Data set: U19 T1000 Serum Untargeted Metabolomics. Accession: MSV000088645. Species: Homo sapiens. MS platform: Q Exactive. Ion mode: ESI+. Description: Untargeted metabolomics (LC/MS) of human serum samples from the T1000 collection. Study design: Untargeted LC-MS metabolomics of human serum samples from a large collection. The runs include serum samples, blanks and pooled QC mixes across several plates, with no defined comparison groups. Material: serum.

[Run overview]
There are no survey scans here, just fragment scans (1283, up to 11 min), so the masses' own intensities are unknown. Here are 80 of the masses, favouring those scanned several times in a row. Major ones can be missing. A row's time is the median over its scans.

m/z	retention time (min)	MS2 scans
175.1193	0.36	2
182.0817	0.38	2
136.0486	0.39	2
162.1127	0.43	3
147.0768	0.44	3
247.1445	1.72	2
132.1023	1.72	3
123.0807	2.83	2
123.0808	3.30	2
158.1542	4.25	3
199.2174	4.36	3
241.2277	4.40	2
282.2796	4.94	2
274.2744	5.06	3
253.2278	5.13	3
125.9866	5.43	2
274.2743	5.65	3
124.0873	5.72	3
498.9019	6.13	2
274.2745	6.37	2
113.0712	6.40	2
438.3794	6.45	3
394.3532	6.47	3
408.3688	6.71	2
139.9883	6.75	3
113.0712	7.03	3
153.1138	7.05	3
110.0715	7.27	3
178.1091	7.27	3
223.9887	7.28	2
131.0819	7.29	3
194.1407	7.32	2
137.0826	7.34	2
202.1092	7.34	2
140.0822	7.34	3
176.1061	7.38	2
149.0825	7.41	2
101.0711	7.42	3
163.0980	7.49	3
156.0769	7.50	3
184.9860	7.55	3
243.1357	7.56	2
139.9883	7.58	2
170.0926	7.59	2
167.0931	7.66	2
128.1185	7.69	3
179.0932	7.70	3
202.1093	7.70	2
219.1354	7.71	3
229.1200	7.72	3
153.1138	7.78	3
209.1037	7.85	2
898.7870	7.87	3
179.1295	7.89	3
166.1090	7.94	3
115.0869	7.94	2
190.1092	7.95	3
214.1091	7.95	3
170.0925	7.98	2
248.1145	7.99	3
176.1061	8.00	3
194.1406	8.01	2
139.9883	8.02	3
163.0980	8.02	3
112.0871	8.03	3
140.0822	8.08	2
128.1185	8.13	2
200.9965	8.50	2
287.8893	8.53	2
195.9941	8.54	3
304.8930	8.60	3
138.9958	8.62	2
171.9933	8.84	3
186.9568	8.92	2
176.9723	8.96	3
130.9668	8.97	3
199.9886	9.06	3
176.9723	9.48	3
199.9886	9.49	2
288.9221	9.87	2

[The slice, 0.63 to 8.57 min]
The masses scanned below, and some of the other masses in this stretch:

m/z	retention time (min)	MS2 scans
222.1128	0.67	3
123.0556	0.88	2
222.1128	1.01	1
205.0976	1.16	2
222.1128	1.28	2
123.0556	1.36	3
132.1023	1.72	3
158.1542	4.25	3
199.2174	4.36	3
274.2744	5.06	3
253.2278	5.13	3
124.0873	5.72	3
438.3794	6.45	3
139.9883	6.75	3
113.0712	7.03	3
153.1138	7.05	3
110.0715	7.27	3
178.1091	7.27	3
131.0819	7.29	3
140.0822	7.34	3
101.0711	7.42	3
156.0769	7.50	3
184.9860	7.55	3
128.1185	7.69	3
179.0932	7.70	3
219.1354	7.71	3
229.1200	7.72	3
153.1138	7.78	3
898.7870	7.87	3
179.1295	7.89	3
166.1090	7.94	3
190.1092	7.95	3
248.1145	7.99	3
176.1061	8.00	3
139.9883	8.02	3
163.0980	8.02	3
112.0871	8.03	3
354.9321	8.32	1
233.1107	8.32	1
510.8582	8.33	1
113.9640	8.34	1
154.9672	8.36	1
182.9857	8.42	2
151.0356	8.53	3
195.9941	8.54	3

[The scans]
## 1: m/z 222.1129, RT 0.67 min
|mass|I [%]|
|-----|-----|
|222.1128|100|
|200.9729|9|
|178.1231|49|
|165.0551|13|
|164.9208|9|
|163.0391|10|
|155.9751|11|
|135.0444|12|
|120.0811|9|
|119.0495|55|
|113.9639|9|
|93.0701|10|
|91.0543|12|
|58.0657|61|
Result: Composition C12H16NO3+; not identified further.
Assigned peaks: 222.1128 C12H16NO3+ (precursor); 178.1231 C11H16NO+ (loss of CO2); 165.0551 C9H9O3+ (loss of C3H7N); 163.0391 C9H7O3+ (loss of C3H9N); 135.0444 C8H7O2+ (loss of C4H9NO); 120.0811 C8H10N+ (loss of C4H6O3); 119.0495 C8H7O+ (loss of C4H9NO2); 93.0701 C7H9+ (loss of C5H7NO3); 91.0543 C7H7+ (loss of C5H9NO3); 58.0657 C3H8N+ (loss of C9H8O3)

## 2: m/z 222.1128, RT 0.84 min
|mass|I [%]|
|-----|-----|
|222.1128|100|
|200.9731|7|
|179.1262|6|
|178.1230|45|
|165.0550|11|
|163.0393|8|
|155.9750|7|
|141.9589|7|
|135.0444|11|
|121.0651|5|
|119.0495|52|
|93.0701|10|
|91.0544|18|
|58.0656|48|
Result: Composition C12H16NO3+; not identified further.
Assigned peaks: 222.1128 C12H16NO3+ (precursor); 178.1230 C11H16NO+ (loss of CO2); 165.0550 C9H9O3+ (loss of C3H7N); 163.0393 C9H7O3+ (loss of C3H9N); 135.0444 C8H7O2+ (loss of C4H9NO); 121.0651 C8H9O+ (loss of C4H7NO2); 119.0495 C8H7O+ (loss of C4H9NO2); 93.0701 C7H9+ (loss of C5H7NO3); 91.0544 C7H7+ (loss of C5H9NO3); 58.0656 C3H8N+ (loss of C9H8O3)

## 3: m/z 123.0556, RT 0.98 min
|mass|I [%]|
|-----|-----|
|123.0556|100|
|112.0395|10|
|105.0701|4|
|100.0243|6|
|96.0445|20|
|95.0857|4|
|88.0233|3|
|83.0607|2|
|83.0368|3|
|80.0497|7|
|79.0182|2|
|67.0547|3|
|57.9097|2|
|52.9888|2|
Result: C6H7N2O+; most likely C6H6N2O as [M+H]+. No structure assigned. Likely class: Pyridines and derivatives.
Assigned peaks: 123.0556 C6H7N2O+ (precursor); 96.0445 C5H6NO+ (loss of HCN); 80.0497 C5H6N+ (loss of HNCO); 79.0182 C5H3O+ (loss of CH4N2); 67.0547 C5H7+ (loss of CN2O)
Ranked candidates for C6H6N2O [M+H]+: Nicotinamide, NC(=O)c1cccnc1, p=0.27; Isonicotinamide, NC(=O)c1ccncc1, p=0.05; 6-methanimidoylpyridin-3-ol, N=Cc1ccc(O)cn1, p=0.03; not listed, p=0.65

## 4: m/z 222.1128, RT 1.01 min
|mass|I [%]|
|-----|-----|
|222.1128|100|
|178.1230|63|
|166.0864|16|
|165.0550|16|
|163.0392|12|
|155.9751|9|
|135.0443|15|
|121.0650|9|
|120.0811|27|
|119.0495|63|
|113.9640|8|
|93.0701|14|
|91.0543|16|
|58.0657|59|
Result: Composition C12H16NO3+; not identified further.
Assigned peaks: 222.1128 C12H16NO3+ (precursor); 178.1230 C11H16NO+ (loss of CO2); 166.0864 C9H12NO2+ (loss of C3H4O); 165.0550 C9H9O3+ (loss of C3H7N); 163.0392 C9H7O3+ (loss of C3H9N); 135.0443 C8H7O2+ (loss of C4H9NO); 121.0650 C8H9O+ (loss of C4H7NO2); 120.0811 C8H10N+ (loss of C4H6O3); 119.0495 C8H7O+ (loss of C4H9NO2); 93.0701 C7H9+ (loss of C5H7NO3); 91.0543 C7H7+ (loss of C5H9NO3); 58.0657 C3H8N+ (loss of C9H8O3)

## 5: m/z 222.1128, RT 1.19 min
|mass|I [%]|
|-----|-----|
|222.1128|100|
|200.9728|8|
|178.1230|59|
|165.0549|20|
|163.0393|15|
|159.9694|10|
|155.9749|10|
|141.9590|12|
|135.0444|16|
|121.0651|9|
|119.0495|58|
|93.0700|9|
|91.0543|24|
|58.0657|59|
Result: Composition C12H16NO3+; not identified further.
Assigned peaks: 222.1128 C12H16NO3+ (precursor); 178.1230 C11H16NO+ (loss of CO2); 165.0549 C9H9O3+ (loss of C3H7N); 163.0393 C9H7O3+ (loss of C3H9N); 135.0444 C8H7O2+ (loss of C4H9NO); 121.0651 C8H9O+ (loss of C4H7NO2); 119.0495 C8H7O+ (loss of C4H9NO2); 93.0700 C7H9+ (loss of C5H7NO3); 91.0543 C7H7+ (loss of C5H9NO3); 58.0657 C3H8N+ (loss of C9H8O3)

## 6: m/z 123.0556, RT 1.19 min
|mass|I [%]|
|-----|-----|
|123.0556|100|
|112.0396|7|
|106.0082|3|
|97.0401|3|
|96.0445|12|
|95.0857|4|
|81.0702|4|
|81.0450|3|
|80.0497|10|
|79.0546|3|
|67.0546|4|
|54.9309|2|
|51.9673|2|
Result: C6H7N2O+; most likely C6H6N2O as [M+H]+. No structure assigned.
Assigned peaks: 123.0556 C6H7N2O+ (precursor); 97.0401 C4H5N2O+ (loss of C2H2); 96.0445 C5H6NO+ (loss of HCN); 81.0450 C4H5N2+ (loss of C2H2O); 80.0497 C5H6N+ (loss of HNCO); 67.0546 C5H7+ (loss of CN2O)

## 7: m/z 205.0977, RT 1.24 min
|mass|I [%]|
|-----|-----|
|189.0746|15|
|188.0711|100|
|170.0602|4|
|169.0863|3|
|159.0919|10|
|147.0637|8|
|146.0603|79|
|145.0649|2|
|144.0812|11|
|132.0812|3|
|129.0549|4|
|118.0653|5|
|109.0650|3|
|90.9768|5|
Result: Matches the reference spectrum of Tryptophan. Formula C11H12N2O2, ion [M+H]+, structure NC(Cc1c[nH]c2ccccc12)C(=O)O. Ambiguous: O=C(O)CNCc1c[nH]c2ccccc12 fits too. Compound class: Organoheterocyclic compounds / Indoles and derivatives.
Assigned peaks: 188.0711 C11H10NO2+ (loss of NH3); 170.0602 C11H8NO+ (loss of H2O + NH3); 159.0919 C10H11N2+ (loss of CH2O2); 146.0603 C9H8NO+ (loss of C2H5NO); 144.0812 C10H10N+ (loss of CH3NO2); 132.0812 C9H10N+ (loss of C2H3NO2); 118.0653 C8H8N+ (loss of C3H5NO2)

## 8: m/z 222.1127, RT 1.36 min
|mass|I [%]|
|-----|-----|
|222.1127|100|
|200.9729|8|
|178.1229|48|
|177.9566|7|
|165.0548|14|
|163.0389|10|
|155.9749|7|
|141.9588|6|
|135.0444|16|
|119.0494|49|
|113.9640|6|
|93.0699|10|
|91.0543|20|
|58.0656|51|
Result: Composition C12H16NO3+; not identified further.
Assigned peaks: 222.1127 C12H16NO3+ (precursor); 178.1229 C11H16NO+ (loss of CO2); 165.0548 C9H9O3+ (loss of C3H7N); 163.0389 C9H7O3+ (loss of C3H9N); 135.0444 C8H7O2+ (loss of C4H9NO); 119.0494 C8H7O+ (loss of C4H9NO2); 93.0699 C7H9+ (loss of C5H7NO3); 91.0543 C7H7+ (loss of C5H9NO3); 58.0656 C3H8N+ (loss of C9H8O3)

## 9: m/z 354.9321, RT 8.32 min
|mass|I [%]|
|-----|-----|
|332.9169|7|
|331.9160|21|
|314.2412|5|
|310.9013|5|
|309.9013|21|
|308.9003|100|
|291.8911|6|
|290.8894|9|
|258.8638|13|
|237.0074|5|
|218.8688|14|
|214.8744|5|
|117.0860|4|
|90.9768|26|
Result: Likely inorganic or metal-containing ion.

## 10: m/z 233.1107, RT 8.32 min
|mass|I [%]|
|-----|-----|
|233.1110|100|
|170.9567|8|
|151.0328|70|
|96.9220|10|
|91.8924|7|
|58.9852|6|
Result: C13H17N2S+; most likely C13H16N2S as [M+H]+. No structure assigned. A better scan would help confirm this.
Assigned peaks: 233.1110 C13H17N2S+ (precursor); 151.0328 C7H7N2S+ (loss of C6H10)
Ranked candidates for C13H16N2S [M+H]+: Rezatomidine, Cc1cccc(C(C)c2c[nH]c(=S)[nH]2)c1C, p=0.10; N-Cyclohexyl-1,3-benzothiazol-2-amine, c1ccc2sc(NC3CCCCC3)nc2c1, p=0.04; not listed, p=0.86

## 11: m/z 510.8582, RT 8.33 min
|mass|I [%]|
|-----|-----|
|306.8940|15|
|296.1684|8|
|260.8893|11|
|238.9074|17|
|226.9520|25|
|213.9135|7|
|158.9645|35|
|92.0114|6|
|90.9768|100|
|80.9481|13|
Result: Likely inorganic or metal-containing ion.

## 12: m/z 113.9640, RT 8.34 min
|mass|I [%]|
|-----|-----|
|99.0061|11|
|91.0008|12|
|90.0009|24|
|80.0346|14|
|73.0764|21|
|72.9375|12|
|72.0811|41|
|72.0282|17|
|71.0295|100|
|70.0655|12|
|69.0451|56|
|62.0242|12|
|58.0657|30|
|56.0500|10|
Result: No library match. No formula scored well.

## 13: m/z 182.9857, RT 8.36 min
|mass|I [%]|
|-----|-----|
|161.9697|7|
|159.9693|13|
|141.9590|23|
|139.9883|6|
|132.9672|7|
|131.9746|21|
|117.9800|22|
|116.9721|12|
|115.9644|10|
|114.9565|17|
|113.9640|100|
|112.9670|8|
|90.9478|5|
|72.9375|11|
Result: Likely inorganic or metal-containing ion.

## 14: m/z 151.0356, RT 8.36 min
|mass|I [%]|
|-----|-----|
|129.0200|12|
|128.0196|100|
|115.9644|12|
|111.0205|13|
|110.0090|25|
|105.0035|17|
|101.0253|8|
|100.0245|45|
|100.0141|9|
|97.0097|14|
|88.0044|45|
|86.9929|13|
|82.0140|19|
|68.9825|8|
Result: Reads as magnesium adduct ion (MgC5H7N2O2+). A better scan would help confirm this.

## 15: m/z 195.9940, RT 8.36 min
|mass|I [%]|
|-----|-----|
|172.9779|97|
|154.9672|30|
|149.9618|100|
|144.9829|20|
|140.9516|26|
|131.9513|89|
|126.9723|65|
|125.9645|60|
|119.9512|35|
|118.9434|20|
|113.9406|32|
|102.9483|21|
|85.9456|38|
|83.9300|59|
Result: Likely inorganic or metal-containing ion.

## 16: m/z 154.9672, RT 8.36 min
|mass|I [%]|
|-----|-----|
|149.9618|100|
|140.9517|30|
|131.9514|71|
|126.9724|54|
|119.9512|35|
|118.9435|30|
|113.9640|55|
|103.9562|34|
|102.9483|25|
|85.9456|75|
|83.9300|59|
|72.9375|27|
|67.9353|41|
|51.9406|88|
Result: Likely inorganic or metal-containing ion.

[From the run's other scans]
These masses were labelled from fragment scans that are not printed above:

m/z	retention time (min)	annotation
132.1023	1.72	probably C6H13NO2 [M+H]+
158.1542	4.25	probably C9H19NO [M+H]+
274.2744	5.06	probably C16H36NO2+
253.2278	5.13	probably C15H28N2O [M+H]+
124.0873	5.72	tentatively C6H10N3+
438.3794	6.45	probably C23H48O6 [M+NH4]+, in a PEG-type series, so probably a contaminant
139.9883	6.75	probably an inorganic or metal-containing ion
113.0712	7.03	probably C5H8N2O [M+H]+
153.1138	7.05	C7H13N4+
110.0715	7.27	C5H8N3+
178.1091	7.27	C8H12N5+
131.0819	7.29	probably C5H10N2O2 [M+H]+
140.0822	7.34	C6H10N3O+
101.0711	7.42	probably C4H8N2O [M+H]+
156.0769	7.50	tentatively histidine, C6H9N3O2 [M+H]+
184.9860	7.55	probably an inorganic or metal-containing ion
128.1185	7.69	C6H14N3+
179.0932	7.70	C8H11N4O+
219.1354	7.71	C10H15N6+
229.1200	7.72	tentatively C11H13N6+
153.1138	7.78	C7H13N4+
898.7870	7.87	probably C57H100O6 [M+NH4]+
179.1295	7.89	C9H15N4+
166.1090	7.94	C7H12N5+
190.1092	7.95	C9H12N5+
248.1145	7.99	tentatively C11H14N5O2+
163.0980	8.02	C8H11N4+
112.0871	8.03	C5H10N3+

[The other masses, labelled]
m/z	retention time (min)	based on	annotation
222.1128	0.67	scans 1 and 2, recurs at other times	C12H16NO3+ (perhaps background, or a peak's tail)
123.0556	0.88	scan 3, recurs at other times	probably C6H6N2O [M+H]+ (perhaps background, or a peak's tail)
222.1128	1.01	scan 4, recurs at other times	C12H16NO3+ (perhaps background, or a peak's tail)
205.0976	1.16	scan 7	putatively Tryptophan or an isomer, C11H12N2O2 [M+H]+
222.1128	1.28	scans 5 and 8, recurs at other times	C12H16NO3+ (perhaps background, or a peak's tail)
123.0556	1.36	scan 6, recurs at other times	probably C6H6N2O [M+H]+ (perhaps background, or a peak's tail)
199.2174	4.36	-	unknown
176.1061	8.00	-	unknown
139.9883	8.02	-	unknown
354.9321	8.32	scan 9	probably an inorganic or metal-containing ion
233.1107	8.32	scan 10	probably C13H16N2S [M+H]+
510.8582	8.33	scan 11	probably an inorganic or metal-containing ion
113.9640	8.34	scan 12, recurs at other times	unknown (perhaps background, or a peak's tail)
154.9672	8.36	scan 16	probably an inorganic or metal-containing ion
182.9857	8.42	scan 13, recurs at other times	probably an inorganic or metal-containing ion (perhaps background, or a peak's tail)
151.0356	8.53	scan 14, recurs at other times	probably a magnesium adduct ion (perhaps background, or a peak's tail)
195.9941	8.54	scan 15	probably an inorganic or metal-containing ion